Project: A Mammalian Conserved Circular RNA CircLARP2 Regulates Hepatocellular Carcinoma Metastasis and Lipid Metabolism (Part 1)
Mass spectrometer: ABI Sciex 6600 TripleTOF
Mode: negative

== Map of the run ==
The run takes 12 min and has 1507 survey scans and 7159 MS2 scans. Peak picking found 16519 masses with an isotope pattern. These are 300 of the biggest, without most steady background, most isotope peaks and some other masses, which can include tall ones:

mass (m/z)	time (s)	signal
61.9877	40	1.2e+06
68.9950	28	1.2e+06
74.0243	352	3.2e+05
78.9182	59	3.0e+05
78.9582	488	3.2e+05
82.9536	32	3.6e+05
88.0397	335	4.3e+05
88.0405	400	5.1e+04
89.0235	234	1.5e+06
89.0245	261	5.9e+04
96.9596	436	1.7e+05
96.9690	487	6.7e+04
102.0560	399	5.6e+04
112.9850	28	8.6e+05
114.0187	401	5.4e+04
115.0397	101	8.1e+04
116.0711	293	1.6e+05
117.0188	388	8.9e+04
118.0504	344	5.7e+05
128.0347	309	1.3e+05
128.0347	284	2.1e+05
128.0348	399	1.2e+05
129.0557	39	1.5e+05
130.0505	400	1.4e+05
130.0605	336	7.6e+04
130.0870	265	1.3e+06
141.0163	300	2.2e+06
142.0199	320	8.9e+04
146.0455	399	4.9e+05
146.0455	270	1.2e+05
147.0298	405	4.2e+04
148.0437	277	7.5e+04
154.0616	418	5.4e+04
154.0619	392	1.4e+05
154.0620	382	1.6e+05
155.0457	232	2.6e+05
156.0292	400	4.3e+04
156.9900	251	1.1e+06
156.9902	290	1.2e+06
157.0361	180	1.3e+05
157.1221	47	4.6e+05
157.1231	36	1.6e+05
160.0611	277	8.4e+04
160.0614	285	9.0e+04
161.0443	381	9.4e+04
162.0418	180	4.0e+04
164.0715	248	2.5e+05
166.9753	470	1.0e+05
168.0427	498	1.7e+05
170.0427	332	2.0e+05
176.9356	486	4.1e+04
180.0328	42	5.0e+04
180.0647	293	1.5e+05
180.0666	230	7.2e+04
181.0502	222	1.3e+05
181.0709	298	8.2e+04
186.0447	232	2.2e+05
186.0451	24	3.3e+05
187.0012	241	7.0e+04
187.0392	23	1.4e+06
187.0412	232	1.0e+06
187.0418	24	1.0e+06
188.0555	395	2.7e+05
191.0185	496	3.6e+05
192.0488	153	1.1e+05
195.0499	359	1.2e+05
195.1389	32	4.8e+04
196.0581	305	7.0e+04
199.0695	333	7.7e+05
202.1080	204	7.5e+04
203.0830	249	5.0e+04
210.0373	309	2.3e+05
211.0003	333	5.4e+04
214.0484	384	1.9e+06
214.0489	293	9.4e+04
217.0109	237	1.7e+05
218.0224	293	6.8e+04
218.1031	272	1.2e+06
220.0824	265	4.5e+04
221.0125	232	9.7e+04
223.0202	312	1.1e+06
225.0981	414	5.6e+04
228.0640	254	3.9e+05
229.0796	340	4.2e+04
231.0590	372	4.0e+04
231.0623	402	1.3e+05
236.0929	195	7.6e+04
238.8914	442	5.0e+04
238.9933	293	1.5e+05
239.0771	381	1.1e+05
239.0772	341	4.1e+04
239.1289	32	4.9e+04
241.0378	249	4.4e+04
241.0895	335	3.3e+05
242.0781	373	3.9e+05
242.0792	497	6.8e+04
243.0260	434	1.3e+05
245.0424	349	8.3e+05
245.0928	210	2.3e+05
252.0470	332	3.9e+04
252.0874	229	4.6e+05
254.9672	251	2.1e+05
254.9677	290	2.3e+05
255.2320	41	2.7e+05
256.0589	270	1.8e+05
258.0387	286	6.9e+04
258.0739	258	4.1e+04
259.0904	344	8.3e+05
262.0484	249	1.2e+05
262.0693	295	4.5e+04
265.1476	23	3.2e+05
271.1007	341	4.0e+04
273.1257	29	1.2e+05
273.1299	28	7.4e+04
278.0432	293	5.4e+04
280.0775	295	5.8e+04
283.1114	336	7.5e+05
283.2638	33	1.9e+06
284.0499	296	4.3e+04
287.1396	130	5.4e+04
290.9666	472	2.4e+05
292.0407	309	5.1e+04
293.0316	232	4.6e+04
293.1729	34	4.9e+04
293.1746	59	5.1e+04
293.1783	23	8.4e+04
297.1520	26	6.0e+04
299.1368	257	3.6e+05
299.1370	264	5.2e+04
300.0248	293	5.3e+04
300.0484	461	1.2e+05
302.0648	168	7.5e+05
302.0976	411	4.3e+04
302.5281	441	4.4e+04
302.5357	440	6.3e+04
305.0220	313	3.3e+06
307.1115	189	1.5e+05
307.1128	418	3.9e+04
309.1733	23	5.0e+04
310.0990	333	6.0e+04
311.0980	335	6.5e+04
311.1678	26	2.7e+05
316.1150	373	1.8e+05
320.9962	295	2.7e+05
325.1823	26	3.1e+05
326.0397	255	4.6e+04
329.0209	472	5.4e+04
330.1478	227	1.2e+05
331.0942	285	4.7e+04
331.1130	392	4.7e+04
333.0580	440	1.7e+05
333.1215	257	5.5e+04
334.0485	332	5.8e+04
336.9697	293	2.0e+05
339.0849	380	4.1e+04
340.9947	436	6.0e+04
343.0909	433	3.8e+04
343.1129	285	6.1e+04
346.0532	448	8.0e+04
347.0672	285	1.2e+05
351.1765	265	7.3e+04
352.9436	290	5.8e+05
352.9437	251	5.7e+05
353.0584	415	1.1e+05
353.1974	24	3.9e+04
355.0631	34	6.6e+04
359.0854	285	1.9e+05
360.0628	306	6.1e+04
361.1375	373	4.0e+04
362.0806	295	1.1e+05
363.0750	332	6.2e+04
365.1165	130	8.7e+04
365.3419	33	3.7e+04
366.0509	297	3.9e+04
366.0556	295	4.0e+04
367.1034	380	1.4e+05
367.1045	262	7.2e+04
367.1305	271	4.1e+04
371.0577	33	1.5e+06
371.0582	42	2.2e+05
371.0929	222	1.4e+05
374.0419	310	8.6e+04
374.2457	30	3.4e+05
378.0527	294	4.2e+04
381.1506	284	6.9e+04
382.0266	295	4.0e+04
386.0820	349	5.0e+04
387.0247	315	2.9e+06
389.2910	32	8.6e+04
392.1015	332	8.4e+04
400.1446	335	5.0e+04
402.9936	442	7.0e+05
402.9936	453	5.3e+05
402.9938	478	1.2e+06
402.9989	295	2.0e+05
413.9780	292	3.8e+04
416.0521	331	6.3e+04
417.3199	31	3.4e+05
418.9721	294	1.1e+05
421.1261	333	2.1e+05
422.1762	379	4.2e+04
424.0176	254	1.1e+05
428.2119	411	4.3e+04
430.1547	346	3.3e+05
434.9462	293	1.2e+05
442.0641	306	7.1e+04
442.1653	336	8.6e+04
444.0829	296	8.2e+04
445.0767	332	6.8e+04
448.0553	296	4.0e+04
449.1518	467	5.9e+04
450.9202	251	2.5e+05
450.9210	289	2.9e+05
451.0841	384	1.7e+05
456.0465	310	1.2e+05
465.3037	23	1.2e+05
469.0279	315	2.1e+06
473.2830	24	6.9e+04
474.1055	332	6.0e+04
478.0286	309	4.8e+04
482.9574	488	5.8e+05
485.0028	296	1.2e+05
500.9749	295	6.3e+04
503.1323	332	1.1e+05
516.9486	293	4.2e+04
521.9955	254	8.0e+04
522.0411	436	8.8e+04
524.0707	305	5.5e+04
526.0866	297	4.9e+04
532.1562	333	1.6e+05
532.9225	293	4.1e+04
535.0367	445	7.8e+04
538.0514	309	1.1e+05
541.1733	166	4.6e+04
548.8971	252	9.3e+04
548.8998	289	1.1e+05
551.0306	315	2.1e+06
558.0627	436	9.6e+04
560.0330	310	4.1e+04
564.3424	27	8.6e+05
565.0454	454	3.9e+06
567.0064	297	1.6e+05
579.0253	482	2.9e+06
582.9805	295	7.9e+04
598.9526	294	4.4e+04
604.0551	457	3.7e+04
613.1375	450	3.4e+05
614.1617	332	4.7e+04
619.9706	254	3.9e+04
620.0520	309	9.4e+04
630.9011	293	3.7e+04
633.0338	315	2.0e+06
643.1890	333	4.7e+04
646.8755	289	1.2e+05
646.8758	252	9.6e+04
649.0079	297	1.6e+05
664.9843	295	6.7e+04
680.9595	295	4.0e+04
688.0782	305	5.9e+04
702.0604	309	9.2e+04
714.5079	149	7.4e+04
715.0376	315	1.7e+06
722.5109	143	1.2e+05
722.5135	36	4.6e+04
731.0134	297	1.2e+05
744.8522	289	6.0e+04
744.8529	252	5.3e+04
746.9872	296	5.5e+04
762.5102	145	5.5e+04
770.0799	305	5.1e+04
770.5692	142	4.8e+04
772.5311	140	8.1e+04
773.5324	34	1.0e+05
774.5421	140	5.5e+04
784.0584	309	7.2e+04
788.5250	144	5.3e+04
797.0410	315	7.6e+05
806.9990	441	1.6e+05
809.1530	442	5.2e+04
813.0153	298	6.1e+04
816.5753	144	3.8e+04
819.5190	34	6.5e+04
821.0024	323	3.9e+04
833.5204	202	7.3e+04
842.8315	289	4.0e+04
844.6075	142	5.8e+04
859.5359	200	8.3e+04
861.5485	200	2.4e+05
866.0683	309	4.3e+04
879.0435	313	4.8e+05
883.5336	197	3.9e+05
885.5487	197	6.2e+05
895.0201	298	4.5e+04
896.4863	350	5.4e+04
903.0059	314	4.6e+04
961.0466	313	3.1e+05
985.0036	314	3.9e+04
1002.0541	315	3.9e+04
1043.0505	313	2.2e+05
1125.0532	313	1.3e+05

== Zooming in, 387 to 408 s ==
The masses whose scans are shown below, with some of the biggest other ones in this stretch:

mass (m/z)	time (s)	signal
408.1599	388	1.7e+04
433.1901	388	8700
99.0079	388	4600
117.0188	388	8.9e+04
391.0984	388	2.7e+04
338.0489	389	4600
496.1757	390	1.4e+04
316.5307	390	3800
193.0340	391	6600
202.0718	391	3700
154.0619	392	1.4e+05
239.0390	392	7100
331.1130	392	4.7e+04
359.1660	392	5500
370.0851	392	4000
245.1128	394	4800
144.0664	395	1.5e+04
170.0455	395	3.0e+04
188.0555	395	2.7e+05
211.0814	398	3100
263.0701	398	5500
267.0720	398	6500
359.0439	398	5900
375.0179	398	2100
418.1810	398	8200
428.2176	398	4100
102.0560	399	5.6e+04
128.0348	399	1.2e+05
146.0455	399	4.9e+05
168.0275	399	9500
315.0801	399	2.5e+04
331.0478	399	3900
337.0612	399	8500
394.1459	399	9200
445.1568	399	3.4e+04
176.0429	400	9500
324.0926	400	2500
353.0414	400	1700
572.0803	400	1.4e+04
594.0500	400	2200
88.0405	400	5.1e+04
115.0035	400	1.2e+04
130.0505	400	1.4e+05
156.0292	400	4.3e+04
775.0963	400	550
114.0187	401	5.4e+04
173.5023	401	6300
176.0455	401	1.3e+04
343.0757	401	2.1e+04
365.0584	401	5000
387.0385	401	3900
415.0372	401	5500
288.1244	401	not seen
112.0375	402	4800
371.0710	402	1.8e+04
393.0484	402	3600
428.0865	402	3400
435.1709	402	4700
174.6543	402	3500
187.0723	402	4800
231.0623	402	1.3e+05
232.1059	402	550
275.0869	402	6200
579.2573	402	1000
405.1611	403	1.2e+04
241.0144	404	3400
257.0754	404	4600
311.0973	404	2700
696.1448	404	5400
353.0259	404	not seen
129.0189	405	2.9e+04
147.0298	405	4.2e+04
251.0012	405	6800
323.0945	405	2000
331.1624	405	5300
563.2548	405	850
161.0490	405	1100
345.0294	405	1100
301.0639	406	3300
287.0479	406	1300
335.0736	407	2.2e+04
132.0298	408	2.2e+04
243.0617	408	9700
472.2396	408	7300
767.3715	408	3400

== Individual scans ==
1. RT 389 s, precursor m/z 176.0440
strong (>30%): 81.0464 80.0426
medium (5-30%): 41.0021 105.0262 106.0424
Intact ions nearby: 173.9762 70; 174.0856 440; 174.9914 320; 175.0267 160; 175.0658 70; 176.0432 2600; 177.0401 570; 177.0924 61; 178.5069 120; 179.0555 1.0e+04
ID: Likely histidine, NC(Cc1c[nH]cn1)C(=O)O (C6H9N3O2, [M+Na-2H]-). Confidence 0.84. Class: Carboxylic acids and derivatives. Another ion of the same compound would help confirm this.
Annotated peaks:
  81.0464 = C4H5N2-

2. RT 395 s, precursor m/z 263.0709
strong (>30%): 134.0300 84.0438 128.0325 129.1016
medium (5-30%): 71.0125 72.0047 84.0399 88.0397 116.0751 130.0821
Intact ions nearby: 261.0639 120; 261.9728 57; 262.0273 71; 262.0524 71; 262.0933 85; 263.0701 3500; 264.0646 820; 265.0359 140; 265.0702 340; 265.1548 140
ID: Small ions: 88.0397 C3H6NO2-, 71.0125 C3H3O2-.

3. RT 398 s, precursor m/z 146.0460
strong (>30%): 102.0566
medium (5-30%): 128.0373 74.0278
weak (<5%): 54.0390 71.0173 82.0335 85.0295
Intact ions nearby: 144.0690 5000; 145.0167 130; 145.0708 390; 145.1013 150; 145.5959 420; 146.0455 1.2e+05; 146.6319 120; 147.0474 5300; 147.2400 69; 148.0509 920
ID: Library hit: glutamic acid; C5H9NO4; [M-H]-; NC(CCC(=O)O)C(=O)O. Belongs to Carboxylic acids and derivatives.
Annotated peaks:
  102.0566 = C4H8NO2-

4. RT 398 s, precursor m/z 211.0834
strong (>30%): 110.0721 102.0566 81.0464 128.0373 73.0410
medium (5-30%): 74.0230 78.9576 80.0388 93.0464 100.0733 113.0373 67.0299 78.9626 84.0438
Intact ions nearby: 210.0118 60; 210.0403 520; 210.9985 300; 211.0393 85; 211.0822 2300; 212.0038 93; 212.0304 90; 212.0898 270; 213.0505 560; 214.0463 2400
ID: The ion is C8H11N4O3-. Confidence 0.99.
Annotated peaks:
  67.0299 = C3H3N2-
  73.0410 = C2H5N2O-
  81.0464 = C4H5N2-
  93.0464 = C5H5N2-
  102.0566 = C4H8NO2-
  110.0721 = C5H8N3-

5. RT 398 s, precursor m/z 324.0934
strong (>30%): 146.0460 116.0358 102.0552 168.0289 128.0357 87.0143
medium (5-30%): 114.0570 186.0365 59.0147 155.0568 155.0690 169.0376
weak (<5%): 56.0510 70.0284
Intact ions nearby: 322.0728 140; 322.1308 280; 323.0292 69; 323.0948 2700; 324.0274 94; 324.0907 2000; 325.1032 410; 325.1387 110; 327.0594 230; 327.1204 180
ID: Tentatively N-Glycolylneuraminic acid, O=C(CO)NC1C(O)CC(O)(C(=O)O)OC1C(O)C(O)CO (C11H19NO10, [M-H]-). A better scan would help confirm this. Confidence 0.63.
Annotated peaks:
  59.0147 = C2H3O2-
  102.0552 = C4H8NO2-
  114.0570 = C5H8NO2-
  116.0358 = C4H6NO3-
  128.0357 = C5H6NO3-
  146.0460 = C5H8NO4-
  155.0568 = C4H11O6-
  168.0289 = C7H6NO4-
Chance of each structure for C11H19NO10 [M-H]-:
  N-Glycolylneuraminic acid, O=C(CO)NC1C(O)CC(O)(C(=O)O)OC1C(O)C(O)CO, p=63%
  O=C(CO)NC(C(O)CC(=O)C(=O)O)C(O)C(O)C(O)CO, p=10%
  NC1(C(=O)CO)C(O)CC(O)(C(=O)O)OC1C(O)C(O)CO, p=4%
  O=C(CO)NC1C(O)CC(O)(C(=O)O)OC(C(O)CO)C1O, p=3%
  CC(=O)[NH+]([O-])C1C(O)CC(O)(C(=O)O)OC1C(O)C(O)CO, p=3%
  something else, p=17%

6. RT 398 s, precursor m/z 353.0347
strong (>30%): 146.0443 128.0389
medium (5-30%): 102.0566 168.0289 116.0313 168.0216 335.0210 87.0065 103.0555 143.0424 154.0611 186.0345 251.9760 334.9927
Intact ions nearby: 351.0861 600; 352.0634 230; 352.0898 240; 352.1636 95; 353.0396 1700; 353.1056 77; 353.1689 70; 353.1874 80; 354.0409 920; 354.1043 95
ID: Neutral losses: H2O to 335.0210. Small ions: 103.0555 C8H7-, 102.0566 C4H8NO2-.

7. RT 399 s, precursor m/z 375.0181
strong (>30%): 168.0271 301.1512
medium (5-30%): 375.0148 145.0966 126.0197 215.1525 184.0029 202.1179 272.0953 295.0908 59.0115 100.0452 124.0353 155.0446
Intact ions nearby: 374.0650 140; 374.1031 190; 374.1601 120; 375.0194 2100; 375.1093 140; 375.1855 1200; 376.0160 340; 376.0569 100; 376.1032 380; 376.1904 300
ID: Small ions: 145.0966 C6H13N2O2-, 126.0197 C5H4NO3-.

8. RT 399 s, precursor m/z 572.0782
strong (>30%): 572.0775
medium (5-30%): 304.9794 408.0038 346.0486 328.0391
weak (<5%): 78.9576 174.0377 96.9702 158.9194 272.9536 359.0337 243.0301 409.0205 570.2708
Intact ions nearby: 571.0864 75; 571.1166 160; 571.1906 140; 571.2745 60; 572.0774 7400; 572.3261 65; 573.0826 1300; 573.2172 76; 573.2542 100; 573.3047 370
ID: The ion is C16H24N5O14P2-. A better scan would help confirm this.

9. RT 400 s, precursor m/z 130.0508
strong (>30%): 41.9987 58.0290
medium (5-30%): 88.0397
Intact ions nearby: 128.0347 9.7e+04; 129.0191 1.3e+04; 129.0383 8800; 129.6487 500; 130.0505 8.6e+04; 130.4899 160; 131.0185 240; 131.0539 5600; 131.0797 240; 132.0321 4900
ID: The ion is C5H8NO3-. Confidence 1.00. Class: Carboxylic acids and derivatives.
Annotated peaks:
  41.9987 = CNO-
  58.0290 = C2H4NO-
  88.0397 = C3H6NO2-

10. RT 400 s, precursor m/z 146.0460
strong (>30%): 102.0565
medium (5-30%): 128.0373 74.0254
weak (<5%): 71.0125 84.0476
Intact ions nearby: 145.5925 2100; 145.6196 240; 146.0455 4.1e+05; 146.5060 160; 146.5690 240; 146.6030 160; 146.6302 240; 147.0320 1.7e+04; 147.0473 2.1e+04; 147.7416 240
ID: The ion is C5H8NO4-. Confidence 1.00. Class: Carboxylic acids and derivatives.
Annotated peaks:
  74.0254 = C2H4NO2-
  102.0565 = C4H8NO2-

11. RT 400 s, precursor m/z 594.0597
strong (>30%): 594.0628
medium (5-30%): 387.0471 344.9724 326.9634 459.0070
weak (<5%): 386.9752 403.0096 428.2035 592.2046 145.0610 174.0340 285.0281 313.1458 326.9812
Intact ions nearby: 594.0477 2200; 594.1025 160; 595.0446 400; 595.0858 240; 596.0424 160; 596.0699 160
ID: Tentatively COC1OC(COP(=O)(O)OP(=O)(O)OCC2OC(n3cnc4c(N)ncnc43)C(O)C2O)C(O)C1O or a related isomer (C16H25N5O14P2, [M+Na-2H]-). Confidence 0.52. Class: Purine nucleotides. Another ion of the same compound would help confirm this.

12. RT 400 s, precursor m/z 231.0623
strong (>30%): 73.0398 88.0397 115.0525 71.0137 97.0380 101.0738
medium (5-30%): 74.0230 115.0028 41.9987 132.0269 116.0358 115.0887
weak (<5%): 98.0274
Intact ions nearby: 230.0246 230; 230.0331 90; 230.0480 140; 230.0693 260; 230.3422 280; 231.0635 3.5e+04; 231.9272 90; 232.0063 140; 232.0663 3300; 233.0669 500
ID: The ion is C8H11N2O6-. Confidence 1.00. Class: Carboxylic acids and derivatives.
Annotated peaks:
  41.9987 = CNO-
  71.0137 = C3H3O2-
  73.0398 = C2H5N2O-
  74.0230 = C2H4NO2-
  88.0397 = C3H6NO2-
  115.0028 = C4H3O4-
  115.0887 = C5H11N2O-
  116.0358 = C4H6NO3-

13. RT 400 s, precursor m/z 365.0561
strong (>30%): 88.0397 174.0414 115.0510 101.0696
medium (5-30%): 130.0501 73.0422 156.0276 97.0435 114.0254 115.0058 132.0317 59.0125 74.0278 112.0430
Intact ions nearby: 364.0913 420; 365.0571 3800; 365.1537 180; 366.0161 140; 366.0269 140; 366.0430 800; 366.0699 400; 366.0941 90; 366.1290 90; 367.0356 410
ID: Small ions: 88.0397 C3H6NO2-, 59.0125 C2H3O2-.

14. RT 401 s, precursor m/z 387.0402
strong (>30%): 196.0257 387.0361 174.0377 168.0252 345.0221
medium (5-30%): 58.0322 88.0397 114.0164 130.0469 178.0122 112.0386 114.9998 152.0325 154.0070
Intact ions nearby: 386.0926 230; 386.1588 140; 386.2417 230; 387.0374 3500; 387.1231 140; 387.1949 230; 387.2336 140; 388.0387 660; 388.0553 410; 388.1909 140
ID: Small ions: 88.0397 C3H6NO2-.

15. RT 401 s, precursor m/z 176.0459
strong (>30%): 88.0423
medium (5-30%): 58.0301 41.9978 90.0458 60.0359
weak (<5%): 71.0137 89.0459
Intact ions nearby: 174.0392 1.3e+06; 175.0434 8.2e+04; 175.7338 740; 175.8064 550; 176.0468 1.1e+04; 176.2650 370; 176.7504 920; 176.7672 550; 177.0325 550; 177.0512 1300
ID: Neutral losses: C3H2O3 to 90.0458. Small ions: 58.0301 C2H4NO-.

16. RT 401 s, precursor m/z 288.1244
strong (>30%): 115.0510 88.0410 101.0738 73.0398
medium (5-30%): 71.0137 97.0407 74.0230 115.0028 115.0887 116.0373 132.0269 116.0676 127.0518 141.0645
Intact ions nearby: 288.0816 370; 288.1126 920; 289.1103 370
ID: Small ions: 115.0887 C5H11N2O-, 115.0028 C4H3O4-, 97.0407 C4H5N2O-, 88.0410 C3H6NO2-, 74.0230 C2H4NO2-, 73.0398 C2H5N2O-, 71.0137 C3H3O2-. Often a marker: 74.0230 (glycinate); isomers are possible.

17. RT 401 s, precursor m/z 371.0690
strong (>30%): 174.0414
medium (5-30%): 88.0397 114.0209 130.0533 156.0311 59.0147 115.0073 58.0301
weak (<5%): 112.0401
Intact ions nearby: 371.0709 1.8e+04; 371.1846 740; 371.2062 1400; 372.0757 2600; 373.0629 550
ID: Best ion formula, uncertain: C12H14F3N2O8-. Another ion of the same compound would help confirm this. Confidence 0.64.
Annotated peaks:
  58.0301 = C2H4NO-
  59.0147 = C2H3O2-
  88.0397 = C3H6NO2-
  114.0209 = CH5FNO4-
  156.0311 = C3H7FNO5-

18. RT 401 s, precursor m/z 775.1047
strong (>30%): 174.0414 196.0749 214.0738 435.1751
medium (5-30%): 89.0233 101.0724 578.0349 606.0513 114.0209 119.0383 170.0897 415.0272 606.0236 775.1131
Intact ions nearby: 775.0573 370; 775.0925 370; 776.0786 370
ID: Small ions: 101.0724 C4H9N2O-, 89.0233 C3H5O3-. Often a marker: 89.0233 (lactate); isomers are possible.

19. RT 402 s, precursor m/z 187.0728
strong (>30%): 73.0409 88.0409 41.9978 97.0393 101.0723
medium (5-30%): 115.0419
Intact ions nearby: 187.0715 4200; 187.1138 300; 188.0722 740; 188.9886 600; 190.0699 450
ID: C7H11N2O4-; most likely C7H12N2O4 as [M-H]-. No structure assigned. Confidence 0.90. Class: Carboxylic acids and derivatives.
Annotated peaks:
  41.9978 = CNO-
  73.0409 = C2H5N2O-
  88.0409 = C3H6NO2-
  97.0393 = C4H5N2O-
  101.0723 = C4H9N2O-
Chance of each structure for C7H12N2O4 [M-H]-:
  3-[(2-acetamidoacetyl)amino]propanoic acid, CC(=O)NCC(=O)NCCC(=O)O, p=6%
  2-[(2-acetamidoacetyl)amino]propanoic acid, CC(=O)NCC(=O)NC(C)C(=O)O, p=5%
  something else, p=89%

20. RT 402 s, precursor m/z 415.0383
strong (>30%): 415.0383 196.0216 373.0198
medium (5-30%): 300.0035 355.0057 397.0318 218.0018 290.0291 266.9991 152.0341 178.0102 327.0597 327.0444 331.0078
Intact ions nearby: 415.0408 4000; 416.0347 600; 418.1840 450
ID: No annotation.

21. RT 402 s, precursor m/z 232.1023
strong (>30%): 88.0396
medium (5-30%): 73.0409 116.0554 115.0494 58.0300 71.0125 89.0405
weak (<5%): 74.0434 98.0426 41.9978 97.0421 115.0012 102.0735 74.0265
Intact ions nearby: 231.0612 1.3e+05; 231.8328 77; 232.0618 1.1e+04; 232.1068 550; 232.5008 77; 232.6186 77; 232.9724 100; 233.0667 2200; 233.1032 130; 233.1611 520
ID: Candidate ion formulas, none certain: C10H18NO3S- 0.08. Small ions: 115.0494 C4H7N2O2-, 88.0396 C3H6NO2-, 73.0409 C2H5N2O-, 58.0300 C2H4NO-.

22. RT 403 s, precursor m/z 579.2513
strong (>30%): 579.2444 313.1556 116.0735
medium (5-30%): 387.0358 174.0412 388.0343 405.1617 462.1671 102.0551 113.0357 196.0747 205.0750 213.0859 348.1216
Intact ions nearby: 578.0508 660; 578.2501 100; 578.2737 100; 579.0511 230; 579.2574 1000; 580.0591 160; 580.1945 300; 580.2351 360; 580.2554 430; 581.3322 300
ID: Small ions: 102.0551 C4H8NO2-.

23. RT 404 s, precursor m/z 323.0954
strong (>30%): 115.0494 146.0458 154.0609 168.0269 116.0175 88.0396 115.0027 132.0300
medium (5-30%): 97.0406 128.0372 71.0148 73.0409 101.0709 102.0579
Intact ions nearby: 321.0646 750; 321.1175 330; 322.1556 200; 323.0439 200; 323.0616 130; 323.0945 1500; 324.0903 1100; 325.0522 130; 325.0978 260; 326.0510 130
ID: Small ions: 115.0494 C4H7N2O2-, 115.0027 C4H3O4-, 101.0709 C4H9N2O-, 97.0406 C4H5N2O-, 88.0396 C3H6NO2-, 73.0409 C2H5N2O-, 71.0148 C3H3O2-.

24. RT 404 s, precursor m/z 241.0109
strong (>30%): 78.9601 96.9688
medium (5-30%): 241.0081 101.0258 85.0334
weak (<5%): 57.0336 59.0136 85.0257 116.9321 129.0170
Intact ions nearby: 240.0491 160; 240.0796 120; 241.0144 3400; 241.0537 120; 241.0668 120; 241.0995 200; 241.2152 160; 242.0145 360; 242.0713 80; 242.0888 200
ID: C6H10O8P-; most likely C6H11O8P as [M-H]-. No structure assigned. Confidence 0.83.
Annotated peaks:
  57.0336 = C3H5O-
  59.0136 = C2H3O2-
  78.9601 = O3P-
  96.9688 = H2O4P-
  241.0081 = C6H10O8P- (precursor)

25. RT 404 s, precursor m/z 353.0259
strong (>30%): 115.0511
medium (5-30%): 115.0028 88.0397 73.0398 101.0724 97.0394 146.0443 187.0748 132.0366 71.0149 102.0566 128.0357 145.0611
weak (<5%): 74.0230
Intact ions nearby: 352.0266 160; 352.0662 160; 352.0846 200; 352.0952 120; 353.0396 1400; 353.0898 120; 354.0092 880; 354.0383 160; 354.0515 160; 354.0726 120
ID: Candidate ion formulas, none certain: C14H13N2O5S2- 0.56. Top candidate: [M-H]- of C14H14N2O5S2. If C14H13N2O5S2-: peaks explained: 187.0748 C12H11O2-, 146.0443 C5H8NO4-, 128.0357 C5H6NO3-, 115.0511 C4H7N2O2-, 115.0028 C4H3O4-, 102.0566 C4H8NO2-, 97.0394 C4H5N2O-, 88.0397 C3H6NO2-, 73.0398 C2H5N2O-, 71.0149 C3H3O2-.

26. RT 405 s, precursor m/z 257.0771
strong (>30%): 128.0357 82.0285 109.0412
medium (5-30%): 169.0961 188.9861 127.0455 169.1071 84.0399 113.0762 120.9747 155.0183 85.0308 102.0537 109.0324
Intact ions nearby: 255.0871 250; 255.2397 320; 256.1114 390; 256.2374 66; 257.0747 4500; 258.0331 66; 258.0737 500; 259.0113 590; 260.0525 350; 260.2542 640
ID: Best ion formula, uncertain: C10H13N2O6-. Confidence 0.64.
Annotated peaks:
  82.0285 = C4H4NO-
  109.0412 = C5H5N2O-
  128.0357 = C5H6NO3-
  169.0961 = C8H13N2O2-

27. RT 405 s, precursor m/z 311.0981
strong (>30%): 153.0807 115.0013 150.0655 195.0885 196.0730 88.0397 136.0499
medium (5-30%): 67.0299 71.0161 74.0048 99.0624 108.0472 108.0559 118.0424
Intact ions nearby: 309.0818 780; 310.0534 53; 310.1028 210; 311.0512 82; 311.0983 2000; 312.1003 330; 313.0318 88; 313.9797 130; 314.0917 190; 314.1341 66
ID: Small ions: 88.0397 C3H6NO2-, 67.0299 C3H3N2-.

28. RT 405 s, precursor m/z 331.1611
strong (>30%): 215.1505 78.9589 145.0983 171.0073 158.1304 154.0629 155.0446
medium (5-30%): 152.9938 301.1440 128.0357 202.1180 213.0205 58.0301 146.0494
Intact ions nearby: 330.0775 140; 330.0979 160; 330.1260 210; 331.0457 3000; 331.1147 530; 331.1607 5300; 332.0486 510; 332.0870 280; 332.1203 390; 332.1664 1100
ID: C13H23N4O6-; most likely C13H24N4O6 as [M-H]-. No structure assigned. Confidence 0.80. Class: Polypeptides.
Annotated peaks:
  58.0301 = C2H4NO-
  128.0357 = C5H6NO3-
  145.0983 = C6H13N2O2-
  155.0446 = C6H7N2O3-
  202.1180 = C8H16N3O3-
  215.1505 = C9H19N4O2-
Chance of each structure for C13H24N4O6 [M-H]-:
  CC(=O)NCC(=O)NC(CO)C(=O)NC(CCCCN)C(=O)O (in silico), p=5%
  CC(=O)NC(CO)C(=O)NCC(=O)NC(CCCCN)C(=O)O (in silico), p=5%
  something else, p=90%

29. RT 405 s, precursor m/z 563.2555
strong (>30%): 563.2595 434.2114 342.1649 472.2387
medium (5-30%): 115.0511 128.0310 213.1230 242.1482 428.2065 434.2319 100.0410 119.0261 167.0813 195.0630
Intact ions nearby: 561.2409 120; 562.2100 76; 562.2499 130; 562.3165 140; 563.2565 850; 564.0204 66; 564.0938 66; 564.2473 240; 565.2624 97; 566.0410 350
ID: Neutral losses: C5H7NO3 to 434.2114. Small ions: 100.0410 C4H6NO2-.

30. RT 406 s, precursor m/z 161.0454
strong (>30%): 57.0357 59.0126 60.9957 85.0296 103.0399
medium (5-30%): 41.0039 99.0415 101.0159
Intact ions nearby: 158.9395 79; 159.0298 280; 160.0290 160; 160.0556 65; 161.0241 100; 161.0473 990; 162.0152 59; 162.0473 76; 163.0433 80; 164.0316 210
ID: C6H9O5-; most likely C6H10O5 as [M-H]-. No structure assigned. Confidence 0.90.
Annotated peaks:
  41.0039 = C2HO-
  57.0357 = C3H5O-
  59.0126 = C2H3O2-
  85.0296 = C4H5O2-
  103.0399 = C4H7O3-
Chance of each structure for C6H10O5 [M-H]-:
  Meglutol, CC(O)(CC(=O)O)CC(=O)O, p=23%
  3-hydroxy-4-methoxy-3-methyl-4-oxobutanoic acid, COC(=O)C(C)(O)CC(=O)O, p=5%
  something else, p=72%

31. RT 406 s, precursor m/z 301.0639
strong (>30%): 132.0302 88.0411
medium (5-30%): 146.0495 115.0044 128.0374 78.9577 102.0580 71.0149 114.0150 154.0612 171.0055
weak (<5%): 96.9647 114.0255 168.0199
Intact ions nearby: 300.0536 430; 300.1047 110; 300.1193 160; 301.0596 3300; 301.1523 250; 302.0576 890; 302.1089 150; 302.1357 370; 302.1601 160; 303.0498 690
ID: C9H12F3N2O6-; most likely C7H12N2O4 as [M+CF3COO]-. No structure assigned. Another ion of the same compound would help confirm this. Confidence 0.72.
Annotated peaks:
  71.0149 = C3H3O2-
  88.0411 = C3H6NO2-
  114.0150 = C5H2F2N-
  132.0302 = C4H6NO4-

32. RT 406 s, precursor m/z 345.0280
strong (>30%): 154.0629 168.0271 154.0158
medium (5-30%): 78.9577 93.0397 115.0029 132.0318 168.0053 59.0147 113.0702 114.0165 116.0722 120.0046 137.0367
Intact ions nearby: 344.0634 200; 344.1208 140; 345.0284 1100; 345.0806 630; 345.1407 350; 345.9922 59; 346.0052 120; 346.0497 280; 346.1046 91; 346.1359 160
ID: Small ions: 116.0722 C5H10NO2-, 115.0029 C4H3O4-, 59.0147 C2H3O2-. The spectrum may be mixed.

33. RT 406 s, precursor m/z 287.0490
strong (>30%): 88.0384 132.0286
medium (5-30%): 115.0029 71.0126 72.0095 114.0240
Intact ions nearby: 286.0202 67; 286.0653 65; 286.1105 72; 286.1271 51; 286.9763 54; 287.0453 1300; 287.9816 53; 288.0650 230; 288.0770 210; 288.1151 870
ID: Small ions: 115.0029 C4H3O4-, 72.0095 C2H2NO2-, 71.0126 C3H3O2-.

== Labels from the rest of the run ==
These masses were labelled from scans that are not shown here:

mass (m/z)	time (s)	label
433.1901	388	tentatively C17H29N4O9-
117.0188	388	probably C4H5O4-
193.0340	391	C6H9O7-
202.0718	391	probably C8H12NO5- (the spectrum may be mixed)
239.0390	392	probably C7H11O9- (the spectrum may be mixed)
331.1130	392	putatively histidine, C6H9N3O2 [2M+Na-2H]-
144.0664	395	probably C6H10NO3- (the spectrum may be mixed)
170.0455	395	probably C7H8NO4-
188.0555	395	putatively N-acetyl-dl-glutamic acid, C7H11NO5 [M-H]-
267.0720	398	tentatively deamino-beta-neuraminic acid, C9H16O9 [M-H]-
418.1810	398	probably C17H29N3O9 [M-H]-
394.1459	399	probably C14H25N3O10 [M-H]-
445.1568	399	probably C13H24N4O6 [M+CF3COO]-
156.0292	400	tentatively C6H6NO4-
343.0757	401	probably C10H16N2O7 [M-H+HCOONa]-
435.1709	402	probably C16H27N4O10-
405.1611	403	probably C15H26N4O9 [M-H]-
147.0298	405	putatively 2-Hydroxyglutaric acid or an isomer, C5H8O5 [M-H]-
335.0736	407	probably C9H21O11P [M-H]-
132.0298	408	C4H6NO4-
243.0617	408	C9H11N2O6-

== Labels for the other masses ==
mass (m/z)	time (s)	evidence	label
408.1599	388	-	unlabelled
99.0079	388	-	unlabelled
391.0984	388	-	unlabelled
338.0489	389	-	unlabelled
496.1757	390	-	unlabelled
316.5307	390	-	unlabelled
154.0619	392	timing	probably [M-H]- of the molecule that gives 331.1130 (putatively histidine)
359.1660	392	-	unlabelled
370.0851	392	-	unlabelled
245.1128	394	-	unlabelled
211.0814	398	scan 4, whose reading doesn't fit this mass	unlabelled
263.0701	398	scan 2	unlabelled
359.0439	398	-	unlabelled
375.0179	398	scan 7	unlabelled
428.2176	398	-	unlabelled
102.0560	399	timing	probably an in-source fragment of the molecule that gives 146.0455 (putatively glutamic acid)
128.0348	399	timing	probably [M-H-H2O]- of the molecule that gives 146.0455 (putatively glutamic acid)
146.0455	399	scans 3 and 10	putatively glutamic acid, C5H9NO4 [M-H]-
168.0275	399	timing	probably [M+Na-2H]- of the molecule that gives 146.0455 (putatively glutamic acid)
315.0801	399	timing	probably [2M+Na-2H]- of the molecule that gives 146.0455 (putatively glutamic acid)
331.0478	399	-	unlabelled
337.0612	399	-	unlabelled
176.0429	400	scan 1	likely histidine, C6H9N3O2 [M+Na-2H]-
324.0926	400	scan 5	tentatively N-Glycolylneuraminic acid, C11H19NO10 [M-H]-
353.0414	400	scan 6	unlabelled
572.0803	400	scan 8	probably C16H24N5O14P2-
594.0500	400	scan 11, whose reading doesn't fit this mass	unlabelled
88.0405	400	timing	probably an in-source fragment of the molecule that gives 130.0505 (C5H8NO3-)
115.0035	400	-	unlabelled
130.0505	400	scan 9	C5H8NO3-
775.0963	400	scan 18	unlabelled
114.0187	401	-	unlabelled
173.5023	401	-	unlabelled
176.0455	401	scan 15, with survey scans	probably an isotope peak of 174.0396
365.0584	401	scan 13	unlabelled
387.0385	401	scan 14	unlabelled
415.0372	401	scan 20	unlabelled
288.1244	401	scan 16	unlabelled
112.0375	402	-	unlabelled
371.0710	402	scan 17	tentatively C12H14F3N2O8-
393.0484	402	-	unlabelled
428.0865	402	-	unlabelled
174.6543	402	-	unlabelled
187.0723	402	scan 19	probably C7H12N2O4 [M-H]-
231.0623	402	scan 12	C8H11N2O6-
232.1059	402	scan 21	unlabelled
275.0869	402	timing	probably [M-H]- of the molecule that gives 343.0757 (C10H16N2O7)
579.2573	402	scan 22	unlabelled
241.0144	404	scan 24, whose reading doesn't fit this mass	unlabelled
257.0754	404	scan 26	tentatively C10H13N2O6-
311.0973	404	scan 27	unlabelled
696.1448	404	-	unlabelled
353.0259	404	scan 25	unlabelled
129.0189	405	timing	probably [M-H-H2O]- of the molecule that gives 147.0298 (putatively 2-Hydroxyglutaric acid or an isomer)
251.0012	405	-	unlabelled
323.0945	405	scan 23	unlabelled
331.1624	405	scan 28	probably C13H24N4O6 [M-H]-
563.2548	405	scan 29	unlabelled
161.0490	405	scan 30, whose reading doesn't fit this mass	unlabelled
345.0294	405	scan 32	unlabelled
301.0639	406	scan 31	probably C7H12N2O4 [M+CF3COO]-
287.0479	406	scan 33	unlabelled
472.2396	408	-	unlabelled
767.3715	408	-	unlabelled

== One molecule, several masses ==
- At 392 s, 2 masses probably come from one molecule, putatively histidine (C6H9N3O2): 331.1130 [2M+Na-2H]- and 154.0619 [M-H]-.
- At 399 s, 5 masses probably come from one molecule, putatively glutamic acid (C5H9NO4): 146.0455 [M-H]-, 168.0275 [M+Na-2H]-, 128.0348 [M-H-H2O]-, 315.0801 [2M+Na-2H]- and 102.0560 fragment.
- At 401 s, 2 masses probably come from one molecule, C10H16N2O7: 343.0757 [M-H+HCOONa]- and 275.0869 [M-H]-.
- At 405 s, 2 masses probably come from one molecule, putatively 2-Hydroxyglutaric acid or an isomer (C5H8O5): 147.0298 [M-H]- and 129.0189 [M-H-H2O]-.